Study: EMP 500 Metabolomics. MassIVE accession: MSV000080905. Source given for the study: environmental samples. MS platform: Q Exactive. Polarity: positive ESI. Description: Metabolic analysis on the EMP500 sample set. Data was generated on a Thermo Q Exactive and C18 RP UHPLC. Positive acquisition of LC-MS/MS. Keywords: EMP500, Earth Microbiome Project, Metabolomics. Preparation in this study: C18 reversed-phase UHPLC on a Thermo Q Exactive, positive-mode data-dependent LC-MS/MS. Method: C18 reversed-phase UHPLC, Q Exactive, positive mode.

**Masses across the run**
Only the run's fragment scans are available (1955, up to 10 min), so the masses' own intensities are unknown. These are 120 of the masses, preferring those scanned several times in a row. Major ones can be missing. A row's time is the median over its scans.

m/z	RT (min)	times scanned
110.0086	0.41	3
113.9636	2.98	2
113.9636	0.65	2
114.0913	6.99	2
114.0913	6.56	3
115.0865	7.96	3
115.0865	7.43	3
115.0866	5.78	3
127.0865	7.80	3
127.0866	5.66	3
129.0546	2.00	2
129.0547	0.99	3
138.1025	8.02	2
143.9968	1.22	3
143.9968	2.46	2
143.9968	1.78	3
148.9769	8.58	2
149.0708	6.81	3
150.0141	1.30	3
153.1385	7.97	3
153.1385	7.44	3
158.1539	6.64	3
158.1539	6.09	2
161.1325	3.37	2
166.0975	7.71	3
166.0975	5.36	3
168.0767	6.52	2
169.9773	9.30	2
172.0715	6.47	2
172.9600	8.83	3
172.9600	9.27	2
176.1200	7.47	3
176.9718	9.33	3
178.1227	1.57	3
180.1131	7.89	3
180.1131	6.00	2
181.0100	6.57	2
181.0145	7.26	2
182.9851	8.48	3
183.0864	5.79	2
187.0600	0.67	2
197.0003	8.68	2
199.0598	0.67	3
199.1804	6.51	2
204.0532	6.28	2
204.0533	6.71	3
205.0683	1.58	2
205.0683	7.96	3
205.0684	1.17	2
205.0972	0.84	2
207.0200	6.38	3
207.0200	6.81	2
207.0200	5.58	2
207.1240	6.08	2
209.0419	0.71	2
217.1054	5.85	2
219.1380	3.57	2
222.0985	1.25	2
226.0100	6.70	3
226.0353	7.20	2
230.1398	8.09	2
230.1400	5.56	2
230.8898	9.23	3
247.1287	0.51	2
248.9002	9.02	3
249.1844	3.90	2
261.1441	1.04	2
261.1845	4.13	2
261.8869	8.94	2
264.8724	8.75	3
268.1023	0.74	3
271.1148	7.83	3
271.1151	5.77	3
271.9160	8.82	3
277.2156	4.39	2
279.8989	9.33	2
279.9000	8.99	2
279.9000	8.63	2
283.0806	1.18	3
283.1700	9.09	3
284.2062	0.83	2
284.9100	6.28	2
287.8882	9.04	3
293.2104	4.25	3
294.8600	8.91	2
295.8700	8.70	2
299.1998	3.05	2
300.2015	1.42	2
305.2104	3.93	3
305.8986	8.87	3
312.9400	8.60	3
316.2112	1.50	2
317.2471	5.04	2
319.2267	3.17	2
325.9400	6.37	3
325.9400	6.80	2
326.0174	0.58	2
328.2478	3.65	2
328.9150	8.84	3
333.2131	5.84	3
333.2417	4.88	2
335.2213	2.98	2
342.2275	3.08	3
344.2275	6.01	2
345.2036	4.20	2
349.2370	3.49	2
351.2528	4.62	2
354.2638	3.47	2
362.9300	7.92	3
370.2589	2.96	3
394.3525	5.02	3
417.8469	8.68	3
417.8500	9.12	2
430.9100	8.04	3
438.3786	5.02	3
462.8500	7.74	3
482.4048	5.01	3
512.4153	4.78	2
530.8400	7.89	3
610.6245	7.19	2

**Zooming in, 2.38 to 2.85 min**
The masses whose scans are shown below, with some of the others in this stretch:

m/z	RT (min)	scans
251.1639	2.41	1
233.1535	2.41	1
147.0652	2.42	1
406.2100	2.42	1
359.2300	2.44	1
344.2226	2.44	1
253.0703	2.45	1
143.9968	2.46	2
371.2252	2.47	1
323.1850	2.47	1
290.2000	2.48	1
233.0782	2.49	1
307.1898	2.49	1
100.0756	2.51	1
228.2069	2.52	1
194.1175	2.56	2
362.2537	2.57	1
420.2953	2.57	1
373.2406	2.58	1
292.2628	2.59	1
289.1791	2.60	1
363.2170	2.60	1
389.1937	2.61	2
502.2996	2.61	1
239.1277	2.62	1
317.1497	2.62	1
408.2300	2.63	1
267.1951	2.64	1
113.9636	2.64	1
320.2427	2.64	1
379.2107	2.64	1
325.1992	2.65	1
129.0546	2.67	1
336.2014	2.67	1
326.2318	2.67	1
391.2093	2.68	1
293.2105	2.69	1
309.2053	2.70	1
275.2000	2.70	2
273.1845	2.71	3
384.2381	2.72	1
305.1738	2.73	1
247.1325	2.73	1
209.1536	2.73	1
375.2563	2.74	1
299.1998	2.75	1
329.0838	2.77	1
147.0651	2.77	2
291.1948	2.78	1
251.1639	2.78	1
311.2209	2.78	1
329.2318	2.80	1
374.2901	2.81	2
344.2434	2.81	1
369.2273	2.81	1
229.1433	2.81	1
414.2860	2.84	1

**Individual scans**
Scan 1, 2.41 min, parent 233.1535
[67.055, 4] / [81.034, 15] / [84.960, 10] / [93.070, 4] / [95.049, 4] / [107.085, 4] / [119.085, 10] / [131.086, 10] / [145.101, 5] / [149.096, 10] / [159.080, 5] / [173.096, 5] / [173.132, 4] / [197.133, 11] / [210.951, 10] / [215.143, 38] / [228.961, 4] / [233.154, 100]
The ion is C15H21O2+. (p = 1.00).
Assigned peaks:
233.154 C15H21O2+ precursor
215.143 C15H19O+ loss of H2O
197.133 C15H17+ loss of 2 H2O
173.132 C13H17+ loss of C2H4O2
173.096 C12H13O+ loss of C3H8O
159.080 C11H11O+ loss of C4H10O
149.096 C10H13O+ loss of C5H8O
145.101 C11H13+ loss of C4H8O2
131.086 C10H11+
119.085 C9H11+
107.085 C8H11+
95.049 C6H7O+
93.070 C7H9+
81.034 C5H5O+
67.055 C5H7+

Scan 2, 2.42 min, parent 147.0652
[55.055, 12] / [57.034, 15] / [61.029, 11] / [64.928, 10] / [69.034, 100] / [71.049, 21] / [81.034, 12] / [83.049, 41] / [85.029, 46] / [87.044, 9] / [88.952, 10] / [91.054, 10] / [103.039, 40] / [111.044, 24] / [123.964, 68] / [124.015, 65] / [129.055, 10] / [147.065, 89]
The ion is C6H11O4+. (p = 1.00).
Assigned peaks:
147.065 C6H11O4+ precursor
129.055 C6H9O3+ loss of H2O
111.044 C6H7O2+ loss of 2 H2O
103.039 C4H7O3+ loss of C2H4O
87.044 C4H7O2+ loss of C2H4O2
85.029 C4H5O2+ loss of C2H6O2
83.049 C5H7O+ loss of CH2O2 + H2O
81.034 C5H5O+
71.049 C4H7O+ loss of C2H4O3
69.034 C4H5O+ loss of C2H6O3
61.029 C2H5O2+ loss of C4H6O2
57.034 C3H5O+ loss of C3H6O3
55.055 C4H7+ loss of C2H4O4
Structure candidates, most likely first:
Isosorbide, OC1COC2C(O)COC12 as [M+H]+, p=0.21
1,5-anhydro-glucitol, OCC1OCC(O)C(O)C1O as [M+H-H2O]+, p=0.08
Arabino-2-deoxyhexose, OCC1OC(O)CC(O)C1O as [M+H-H2O]+, p=0.07
2-[(1R)-1,2-dihydroxyethyl]oxolane-3,4-diol, OCC(O)C1OCC(O)C1O as [M+H-H2O]+, p=0.05
5-[(1R)-1,2-dihydroxyethyl]oxolane-2,4-diol, OCC(O)C1OC(O)CC1O as [M+H-H2O]+, p=0.03
none of these, p=0.56

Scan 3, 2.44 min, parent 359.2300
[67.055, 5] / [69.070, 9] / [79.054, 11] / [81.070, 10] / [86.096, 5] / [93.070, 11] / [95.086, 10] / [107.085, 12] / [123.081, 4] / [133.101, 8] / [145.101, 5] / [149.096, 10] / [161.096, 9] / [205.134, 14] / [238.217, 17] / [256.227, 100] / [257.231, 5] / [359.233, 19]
Tentative composition C16H31N4O5+. This spectrum alone may not be enough to confirm it. (p = 0.67).
Assigned peaks:
359.233 C16H31N4O5+ precursor
256.227 C15H30NO2+
238.217 C15H28NO+
161.096 C11H13O+
149.096 C10H13O+
145.101 C11H13+
133.101 C10H13+
123.081 C8H11O+
107.085 C8H11+
95.086 C7H11+
93.070 C7H9+
86.096 C5H12N+
81.070 C6H9+
79.054 C6H7+
69.070 C5H9+
67.055 C5H7+

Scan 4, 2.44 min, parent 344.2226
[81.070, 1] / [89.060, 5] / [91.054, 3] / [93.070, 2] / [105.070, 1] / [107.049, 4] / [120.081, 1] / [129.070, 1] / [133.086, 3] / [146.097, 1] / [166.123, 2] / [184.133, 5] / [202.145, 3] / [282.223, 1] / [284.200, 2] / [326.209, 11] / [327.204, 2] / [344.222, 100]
Tentative composition C21H30NO3+. (p = 0.72).
Assigned peaks:
344.222 C21H30NO3+ precursor
284.200 C19H26NO+ loss of C2H4O2
282.223 C20H28N+ loss of CH2O3
202.145 C10H20NO3+
184.133 C10H18NO2+
166.123 C10H16NO+
146.097 C10H12N+
129.070 C10H9+
120.081 C8H10N+
107.049 C7H7O+
105.070 C8H9+
93.070 C7H9+
91.054 C7H7+
81.070 C6H9+

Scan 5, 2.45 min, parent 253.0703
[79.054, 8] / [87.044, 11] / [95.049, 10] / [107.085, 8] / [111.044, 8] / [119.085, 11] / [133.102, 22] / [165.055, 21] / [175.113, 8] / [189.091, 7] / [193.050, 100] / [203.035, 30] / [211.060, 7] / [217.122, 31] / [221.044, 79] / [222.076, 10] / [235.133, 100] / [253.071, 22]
Tentative composition C12H13O6+. (p = 0.85).
Assigned peaks:
253.071 C12H13O6+ precursor
221.044 C11H9O5+ loss of CH4O
211.060 C10H11O5+ loss of C2H2O
203.035 C11H7O4+
193.050 C10H9O4+ loss of C2H4O2
165.055 C9H9O3+ loss of C3H4O3
119.085 C9H11+
111.044 C6H7O2+
107.085 C8H11+
95.049 C6H7O+
87.044 C4H7O2+
79.054 C6H7+
Structure candidates for C12H12O6 [M+H]+, most likely first:
Cladobotrin III, COC(=O)C=Cc1oc(=O)c(C)c(OC)c1C=O, p=0.11
COCc1c(O)cc2cc(CO)oc(=O)c2c1O, p=0.09
COC(=O)CC(=Cc1ccc(O)c(O)c1)C(=O)O, p=0.09
none of these, p=0.71

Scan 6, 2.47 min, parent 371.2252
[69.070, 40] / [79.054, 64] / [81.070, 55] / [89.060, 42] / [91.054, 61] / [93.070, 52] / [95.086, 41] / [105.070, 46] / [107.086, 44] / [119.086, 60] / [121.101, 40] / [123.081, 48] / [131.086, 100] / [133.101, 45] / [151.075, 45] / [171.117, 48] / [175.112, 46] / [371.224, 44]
Tentatively Octaethylene glycol, OCCOCCOCCOCCOCCOCCOCCOCCO (C16H34O9, [M+H]+). A better scan would help confirm this. (p = 0.57).
Assigned peaks:
371.224 C16H35O9+ precursor
175.112 C12H15O+
171.117 C13H15+
151.075 C9H11O2+
133.101 C10H13+
131.086 C10H11+
123.081 C8H11O+
121.101 C9H13+
119.086 C9H11+
107.086 C8H11+
105.070 C8H9+
95.086 C7H11+
93.070 C7H9+
91.054 C7H7+
89.060 C4H9O2+
81.070 C6H9+
79.054 C6H7+
69.070 C5H9+
Structure candidates for C16H34O9 [M+H]+, most likely first:
Octaethylene glycol, OCCOCCOCCOCCOCCOCCOCCOCCO, p=0.57
none of these, p=0.43

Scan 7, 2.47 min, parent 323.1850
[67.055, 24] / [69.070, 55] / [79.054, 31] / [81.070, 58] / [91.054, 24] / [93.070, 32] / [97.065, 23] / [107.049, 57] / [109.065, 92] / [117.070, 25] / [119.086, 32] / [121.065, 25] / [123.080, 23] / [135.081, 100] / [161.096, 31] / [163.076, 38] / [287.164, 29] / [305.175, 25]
The ion is C18H27O5+. (p = 1.00).
Assigned peaks:
305.175 C18H25O4+ loss of H2O
287.164 C18H23O3+ loss of 2 H2O
163.076 C10H11O2+
161.096 C11H13O+
135.081 C9H11O+
123.080 C8H11O+
121.065 C8H9O+
119.086 C9H11+
117.070 C9H9+
109.065 C7H9O+
107.049 C7H7O+
97.065 C6H9O+
93.070 C7H9+
91.054 C7H7+
81.070 C6H9+
79.054 C6H7+
69.070 C5H9+
67.055 C5H7+

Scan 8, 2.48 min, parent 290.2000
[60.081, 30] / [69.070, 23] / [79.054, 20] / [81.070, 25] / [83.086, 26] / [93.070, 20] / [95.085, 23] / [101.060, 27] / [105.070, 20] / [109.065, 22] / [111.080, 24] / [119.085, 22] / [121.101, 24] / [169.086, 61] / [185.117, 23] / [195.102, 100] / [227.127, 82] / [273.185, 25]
Low-mass fragments fit 95.085 C7H11+, 83.086 C6H11+, 81.070 C6H9+, 79.054 C6H7+, 69.070 C5H9+, 60.081 C3H10N+.

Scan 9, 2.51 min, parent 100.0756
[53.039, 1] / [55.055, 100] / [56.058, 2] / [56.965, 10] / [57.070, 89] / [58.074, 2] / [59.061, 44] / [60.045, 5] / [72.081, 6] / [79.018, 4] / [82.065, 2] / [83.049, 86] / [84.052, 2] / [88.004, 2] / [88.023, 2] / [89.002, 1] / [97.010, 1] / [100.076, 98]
The ion is C5H10NO+. (p = 1.00).
Assigned peaks:
100.076 C5H10NO+ precursor
83.049 C5H7O+ loss of NH3
72.081 C4H10N+ loss of CO
60.045 C2H6NO+ loss of C3H4
57.070 C4H9+ loss of HNCO
55.055 C4H7+ loss of CH3NO

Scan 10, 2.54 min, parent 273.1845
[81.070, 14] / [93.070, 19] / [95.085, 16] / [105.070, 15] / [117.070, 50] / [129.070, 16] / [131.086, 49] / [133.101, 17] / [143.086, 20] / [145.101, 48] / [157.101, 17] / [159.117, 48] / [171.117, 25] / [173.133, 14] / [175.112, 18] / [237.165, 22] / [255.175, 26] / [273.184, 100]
The ion is C18H25O2+. (p = 1.00).
Assigned peaks:
273.184 C18H25O2+ precursor
255.175 C18H23O+ loss of H2O
237.165 C18H21+ loss of 2 H2O
175.112 C12H15O+ loss of C6H10O
173.133 C13H17+
171.117 C13H15+
159.117 C12H15+
157.101 C12H13+
145.101 C11H13+
143.086 C11H11+
133.101 C10H13+
131.086 C10H11+
129.070 C10H9+
117.070 C9H9+
105.070 C8H9+
95.085 C7H11+
93.070 C7H9+
81.070 C6H9+

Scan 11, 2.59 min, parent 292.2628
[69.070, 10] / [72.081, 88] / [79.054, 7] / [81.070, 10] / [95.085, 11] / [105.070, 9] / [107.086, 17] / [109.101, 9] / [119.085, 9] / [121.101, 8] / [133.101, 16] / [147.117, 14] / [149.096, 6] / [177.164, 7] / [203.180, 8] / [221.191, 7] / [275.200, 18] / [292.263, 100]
The ion is C19H34NO+. (p = 0.98).
Assigned peaks:
292.263 C19H34NO+ precursor
221.191 C15H25O+ loss of C4H9N
203.180 C15H23+ loss of C4H11NO
177.164 C13H21+
149.096 C10H13O+
147.117 C11H15+
133.101 C10H13+
121.101 C9H13+
119.085 C9H11+
109.101 C8H13+
107.086 C8H11+
105.070 C8H9+
95.085 C7H11+
81.070 C6H9+
79.054 C6H7+
72.081 C4H10N+
69.070 C5H9+

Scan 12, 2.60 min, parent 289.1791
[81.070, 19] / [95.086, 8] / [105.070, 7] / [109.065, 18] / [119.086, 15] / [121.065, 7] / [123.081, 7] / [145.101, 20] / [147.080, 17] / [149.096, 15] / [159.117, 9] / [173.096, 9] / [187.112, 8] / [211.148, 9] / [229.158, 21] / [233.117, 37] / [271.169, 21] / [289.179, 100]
The ion is C18H25O3+. (p = 0.99).
Assigned peaks:
289.179 C18H25O3+ precursor
271.169 C18H23O2+ loss of H2O
233.117 C14H17O3+ loss of C4H8
229.158 C16H21O+ loss of C2H4O2
211.148 C16H19+ loss of C2H6O3
187.112 C13H15O+
173.096 C12H13O+
159.117 C12H15+
149.096 C10H13O+
147.080 C10H11O+
145.101 C11H13+
123.081 C8H11O+
121.065 C8H9O+
119.086 C9H11+
109.065 C7H9O+
105.070 C8H9+
95.086 C7H11+
81.070 C6H9+

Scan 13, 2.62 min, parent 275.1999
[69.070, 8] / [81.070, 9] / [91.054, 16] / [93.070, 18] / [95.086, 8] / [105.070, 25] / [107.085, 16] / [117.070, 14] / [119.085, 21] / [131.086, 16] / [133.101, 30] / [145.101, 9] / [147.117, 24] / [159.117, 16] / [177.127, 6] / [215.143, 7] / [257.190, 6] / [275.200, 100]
The ion is C18H27O2+. (p = 1.00).
Assigned peaks:
275.200 C18H27O2+ precursor
257.190 C18H25O+ loss of H2O
215.143 C15H19O+ loss of C3H8O
177.127 C12H17O+ loss of C6H10O
159.117 C12H15+
147.117 C11H15+
145.101 C11H13+
133.101 C10H13+
131.086 C10H11+
119.085 C9H11+
117.070 C9H9+
107.085 C8H11+
105.070 C8H9+
95.086 C7H11+
93.070 C7H9+
91.054 C7H7+
81.070 C6H9+
69.070 C5H9+

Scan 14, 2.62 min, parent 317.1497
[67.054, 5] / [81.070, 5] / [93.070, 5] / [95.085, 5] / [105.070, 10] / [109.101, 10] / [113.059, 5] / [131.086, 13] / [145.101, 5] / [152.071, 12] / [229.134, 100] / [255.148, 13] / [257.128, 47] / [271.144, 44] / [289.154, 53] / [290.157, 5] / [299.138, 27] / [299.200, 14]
Ion C17H21N2O4+, likely [M+H]+ of C17H20N2O4; structure open. (p = 0.81).
Assigned peaks:
299.138 C17H19N2O3+ loss of H2O
289.154 C16H21N2O3+ loss of CO
271.144 C16H19N2O2+ loss of CH2O2
257.128 C15H17N2O2+ loss of C2H4O2
255.148 C16H19N2O+ loss of CH2O3
229.134 C14H17N2O+ loss of C3H4O3
152.071 C8H10NO2+
145.101 C11H13+
131.086 C10H11+
113.059 C6H9O2+
109.101 C8H13+
105.070 C8H9+
95.085 C7H11+
93.070 C7H9+
81.070 C6H9+
67.054 C5H7+
Structure candidates for C17H20N2O4 [M+H]+, most likely first:
CCC1=C(C)C(=O)NC1=Cc1[nH]c(C=O)c(CCC(=O)O)c1C (in silico), p=0.11
CCC1=C(C)C(=Cc2[nH]c(C=O)c(CCC(=O)O)c2C)NC1=O (in silico), p=0.05
none of these, p=0.84

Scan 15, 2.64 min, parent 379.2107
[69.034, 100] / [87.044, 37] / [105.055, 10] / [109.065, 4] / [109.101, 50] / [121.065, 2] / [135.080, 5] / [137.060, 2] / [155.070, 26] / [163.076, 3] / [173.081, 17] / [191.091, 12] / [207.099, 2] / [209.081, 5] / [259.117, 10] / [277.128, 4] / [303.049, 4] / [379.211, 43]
Tentative composition C21H31O6+. (p = 0.58).
Assigned peaks:
379.211 C21H31O6+ precursor
259.117 C12H19O6+
209.081 C11H13O4+
191.091 C8H15O5+
173.081 C8H13O4+
155.070 C8H11O3+
135.080 C9H11O+
109.101 C8H13+
109.065 C7H9O+
105.055 C4H9O3+
87.044 C4H7O2+
69.034 C4H5O+

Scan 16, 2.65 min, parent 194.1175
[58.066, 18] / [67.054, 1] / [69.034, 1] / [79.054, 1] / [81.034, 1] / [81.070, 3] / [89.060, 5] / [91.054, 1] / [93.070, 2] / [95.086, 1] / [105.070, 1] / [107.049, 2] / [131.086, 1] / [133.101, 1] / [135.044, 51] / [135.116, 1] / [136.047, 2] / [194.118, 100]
The ion is C11H16NO2+. (p = 1.00).
Assigned peaks:
194.118 C11H16NO2+ precursor
135.044 C8H7O2+ loss of C3H9N
107.049 C7H7O+ loss of C4H9NO
93.070 C7H9+
81.070 C6H9+
58.066 C3H8N+
Structure candidates for C11H16NO2 [M]+, most likely first:
(4-carboxyphenyl)methyl-trimethylazanium, C[N+](C)(C)Cc1ccc(C(=O)O)cc1, p=0.15
none of these, p=0.85

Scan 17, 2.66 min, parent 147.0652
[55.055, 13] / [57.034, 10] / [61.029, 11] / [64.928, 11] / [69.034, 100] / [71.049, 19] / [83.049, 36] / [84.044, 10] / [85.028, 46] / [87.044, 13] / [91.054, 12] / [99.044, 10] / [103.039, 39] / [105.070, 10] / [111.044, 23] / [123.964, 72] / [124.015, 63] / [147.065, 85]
The ion is C6H11O4+. (p = 1.00).
Assigned peaks:
147.065 C6H11O4+ precursor
111.044 C6H7O2+ loss of 2 H2O
103.039 C4H7O3+ loss of C2H4O
99.044 C5H7O2+ loss of CH4O2
87.044 C4H7O2+ loss of C2H4O2
85.028 C4H5O2+ loss of C2H6O2
83.049 C5H7O+ loss of CH2O2 + H2O
71.049 C4H7O+ loss of C2H4O3
69.034 C4H5O+ loss of C2H6O3
61.029 C2H5O2+ loss of C4H6O2
57.034 C3H5O+ loss of C3H6O3
55.055 C4H7+ loss of C2H4O4
Structure candidates, most likely first:
Isosorbide, OC1COC2C(O)COC12 as [M+H]+, p=0.21
1,5-anhydro-glucitol, OCC1OCC(O)C(O)C1O as [M+H-H2O]+, p=0.08
Arabino-2-deoxyhexose, OCC1OC(O)CC(O)C1O as [M+H-H2O]+, p=0.07
2-[(1R)-1,2-dihydroxyethyl]oxolane-3,4-diol, OCC(O)C1OCC(O)C1O as [M+H-H2O]+, p=0.05
5-[(1R)-1,2-dihydroxyethyl]oxolane-2,4-diol, OCC(O)C1OC(O)CC1O as [M+H-H2O]+, p=0.03
none of these, p=0.56

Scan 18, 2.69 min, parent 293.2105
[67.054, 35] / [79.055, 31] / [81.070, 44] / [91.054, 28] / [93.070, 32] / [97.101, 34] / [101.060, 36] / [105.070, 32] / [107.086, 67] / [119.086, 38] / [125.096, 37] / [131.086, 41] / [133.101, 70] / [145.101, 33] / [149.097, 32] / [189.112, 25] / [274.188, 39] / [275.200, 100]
The ion is C18H29O3+. (p = 1.00). Likely class: Fatty Acyls.
Assigned peaks:
275.200 C18H27O2+ loss of H2O
149.097 C10H13O+
145.101 C11H13+
133.101 C10H13+
131.086 C10H11+
125.096 C8H13O+
119.086 C9H11+
107.086 C8H11+
105.070 C8H9+
101.060 C5H9O2+
97.101 C7H13+
93.070 C7H9+
91.054 C7H7+
81.070 C6H9+
79.055 C6H7+
67.054 C5H7+

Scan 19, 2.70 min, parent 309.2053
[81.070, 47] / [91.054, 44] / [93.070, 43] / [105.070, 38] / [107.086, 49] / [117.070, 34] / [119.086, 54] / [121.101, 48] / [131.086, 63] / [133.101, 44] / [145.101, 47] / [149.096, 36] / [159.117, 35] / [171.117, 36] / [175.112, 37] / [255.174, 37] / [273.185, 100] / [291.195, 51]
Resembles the [M+H-H2O]+ spectrum of FA 18:2;O3 (m/z 311.2217); the precursor differs by -H2. Ion formula C18H29O4+. Treat the relationship as a lead only.
Assigned peaks:
291.195 C18H27O3+ loss of H2O
273.185 C18H25O2+ loss of 2 H2O
255.174 C18H23O+ loss of 3 H2O
175.112 C12H15O+
159.117 C12H15+
149.096 C10H13O+
145.101 C11H13+
133.101 C10H13+
131.086 C10H11+
121.101 C9H13+
119.086 C9H11+
117.070 C9H9+
107.086 C8H11+
105.070 C8H9+
93.070 C7H9+
91.054 C7H7+
81.070 C6H9+

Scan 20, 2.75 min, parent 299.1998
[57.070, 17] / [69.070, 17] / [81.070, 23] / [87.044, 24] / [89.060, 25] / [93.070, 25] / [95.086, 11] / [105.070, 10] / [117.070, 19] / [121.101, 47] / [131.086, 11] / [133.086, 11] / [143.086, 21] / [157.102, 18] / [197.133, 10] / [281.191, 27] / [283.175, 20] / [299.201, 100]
The ion is C20H27O2+. (p = 1.00).
Assigned peaks:
299.201 C20H27O2+ precursor
281.191 C20H25O+ loss of H2O
197.133 C15H17+
157.102 C12H13+
143.086 C11H11+
131.086 C10H11+
121.101 C9H13+
117.070 C9H9+
105.070 C8H9+
95.086 C7H11+
93.070 C7H9+
87.044 C4H7O2+
81.070 C6H9+
69.070 C5H9+
57.070 C4H9+

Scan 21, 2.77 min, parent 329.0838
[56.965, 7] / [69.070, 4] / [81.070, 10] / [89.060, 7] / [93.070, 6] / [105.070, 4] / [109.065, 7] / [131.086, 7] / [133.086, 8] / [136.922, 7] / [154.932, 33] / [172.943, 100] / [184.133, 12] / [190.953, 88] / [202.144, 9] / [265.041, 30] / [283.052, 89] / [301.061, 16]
Low-mass fragments fit 133.086 C6H13O3+, 131.086 C10H11+, 93.070 C7H9+, 89.060 C4H9O2+, 81.070 C6H9+.

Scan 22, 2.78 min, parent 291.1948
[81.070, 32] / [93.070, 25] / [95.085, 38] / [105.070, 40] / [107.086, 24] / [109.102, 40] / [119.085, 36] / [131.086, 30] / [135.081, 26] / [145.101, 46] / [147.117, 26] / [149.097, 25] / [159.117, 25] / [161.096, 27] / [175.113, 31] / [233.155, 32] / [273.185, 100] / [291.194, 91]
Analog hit: 8-[3-oxo-2-[(E)-pent-2-enyl]cyclopenten-1-yl]octanoic acid | CCC=CCC1=C(CCCCCCCC(=O)O)CCC1=O | [M+H]+ | delta -2.0157 | -H2. Ion C18H27O3+, neutral C18H26O3. Treat the relationship as a lead only.
Assigned peaks:
291.194 C18H27O3+ precursor
273.185 C18H25O2+ loss of H2O
233.155 C15H21O2+ loss of C3H6O
175.113 C12H15O+
161.096 C11H13O+
159.117 C12H15+
149.097 C10H13O+
147.117 C11H15+
145.101 C11H13+
135.081 C9H11O+
131.086 C10H11+
119.085 C9H11+
109.102 C8H13+
107.086 C8H11+
105.070 C8H9+
95.085 C7H11+
93.070 C7H9+
81.070 C6H9+

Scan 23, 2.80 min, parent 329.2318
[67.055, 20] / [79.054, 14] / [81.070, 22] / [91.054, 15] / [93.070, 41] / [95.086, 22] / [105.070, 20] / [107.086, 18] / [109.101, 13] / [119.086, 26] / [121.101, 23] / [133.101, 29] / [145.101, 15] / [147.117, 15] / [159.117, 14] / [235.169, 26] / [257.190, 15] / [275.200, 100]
Tentative composition C18H33O5+. (p = 0.79).
Assigned peaks:
275.200 C18H27O2+ loss of 3 H2O
257.190 C18H25O+
235.169 C15H23O2+
159.117 C12H15+
147.117 C11H15+
145.101 C11H13+
133.101 C10H13+
121.101 C9H13+
119.086 C9H11+
109.101 C8H13+
107.086 C8H11+
105.070 C8H9+
95.086 C7H11+
93.070 C7H9+
91.054 C7H7+
81.070 C6H9+
79.054 C6H7+
67.055 C5H7+

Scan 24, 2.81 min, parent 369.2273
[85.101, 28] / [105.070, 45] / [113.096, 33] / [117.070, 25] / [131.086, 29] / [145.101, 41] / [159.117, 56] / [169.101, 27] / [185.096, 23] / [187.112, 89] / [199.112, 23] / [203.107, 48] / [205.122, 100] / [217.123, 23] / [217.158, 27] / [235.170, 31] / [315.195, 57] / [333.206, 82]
Ion C20H33O6+, likely [M+H]+ of C20H32O6; structure open. (p = 0.77).
Assigned peaks:
333.206 C20H29O4+ loss of 2 H2O
315.195 C20H27O3+ loss of 3 H2O
235.170 C15H23O2+
217.158 C15H21O+
205.122 C13H17O2+
199.112 C14H15O+
187.112 C13H15O+
185.096 C13H13O+
169.101 C13H13+
159.117 C12H15+
145.101 C11H13+
131.086 C10H11+
117.070 C9H9+
113.096 C7H13O+
105.070 C8H9+
85.101 C6H13+

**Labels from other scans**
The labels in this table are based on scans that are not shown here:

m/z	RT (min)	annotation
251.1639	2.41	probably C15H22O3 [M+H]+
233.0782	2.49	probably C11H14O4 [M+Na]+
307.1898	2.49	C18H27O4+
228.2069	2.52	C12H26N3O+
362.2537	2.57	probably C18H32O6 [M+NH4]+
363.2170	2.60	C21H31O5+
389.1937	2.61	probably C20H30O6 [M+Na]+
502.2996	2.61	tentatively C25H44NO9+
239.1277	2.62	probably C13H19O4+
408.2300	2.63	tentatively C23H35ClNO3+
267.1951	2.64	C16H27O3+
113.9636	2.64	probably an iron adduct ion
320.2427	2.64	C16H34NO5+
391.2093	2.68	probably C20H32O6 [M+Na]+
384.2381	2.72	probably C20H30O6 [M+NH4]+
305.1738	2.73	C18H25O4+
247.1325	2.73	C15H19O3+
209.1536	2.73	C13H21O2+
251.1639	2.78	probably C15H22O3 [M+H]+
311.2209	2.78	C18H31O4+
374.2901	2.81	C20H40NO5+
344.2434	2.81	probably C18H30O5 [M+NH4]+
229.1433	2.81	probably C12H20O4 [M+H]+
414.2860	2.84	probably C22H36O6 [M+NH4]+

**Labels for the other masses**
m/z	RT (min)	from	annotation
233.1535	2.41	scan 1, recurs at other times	C15H21O2+ (perhaps background, or a peak's tail)
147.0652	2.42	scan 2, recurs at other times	C6H11O4+ (perhaps background, or a peak's tail)
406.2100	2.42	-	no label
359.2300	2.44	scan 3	tentatively C16H31N4O5+
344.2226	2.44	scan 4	tentatively C21H30NO3+
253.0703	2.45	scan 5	tentatively C12H13O6+
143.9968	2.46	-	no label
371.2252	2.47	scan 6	tentatively Octaethylene glycol, C16H34O9 [M+H]+, usually a lab contaminant
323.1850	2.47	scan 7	C18H27O5+
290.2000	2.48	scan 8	no label
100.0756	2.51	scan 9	C5H10NO+
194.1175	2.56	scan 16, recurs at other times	C11H16NO2+ (perhaps background, or a peak's tail)
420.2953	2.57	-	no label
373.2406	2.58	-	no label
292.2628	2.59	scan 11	C19H34NO+
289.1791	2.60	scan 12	C18H25O3+
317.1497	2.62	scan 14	probably C17H20N2O4 [M+H]+
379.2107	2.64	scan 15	tentatively C21H31O6+
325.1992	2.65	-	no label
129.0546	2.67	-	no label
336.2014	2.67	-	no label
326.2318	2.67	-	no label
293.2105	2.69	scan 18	C18H29O3+
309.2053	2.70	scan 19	C18H29O4+
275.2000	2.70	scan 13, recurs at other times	C18H27O2+ (perhaps background, or a peak's tail)
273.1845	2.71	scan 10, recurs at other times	C18H25O2+ (perhaps background, or a peak's tail)
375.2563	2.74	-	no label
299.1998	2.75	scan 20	C20H27O2+
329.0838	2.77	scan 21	no label
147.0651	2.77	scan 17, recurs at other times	C6H11O4+ (perhaps background, or a peak's tail)
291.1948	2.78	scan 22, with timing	probably [M+H-2H2O]+ of the molecule that gives 344.2434 (C18H30O5)
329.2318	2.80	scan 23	tentatively C18H33O5+
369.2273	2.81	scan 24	probably C20H32O6 [M+H]+

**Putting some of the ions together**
- At 2.81 min, 2 masses probably come from one molecule, C18H30O5: 344.2434 [M+NH4]+ and 291.1948 [M+H-2H2O]+.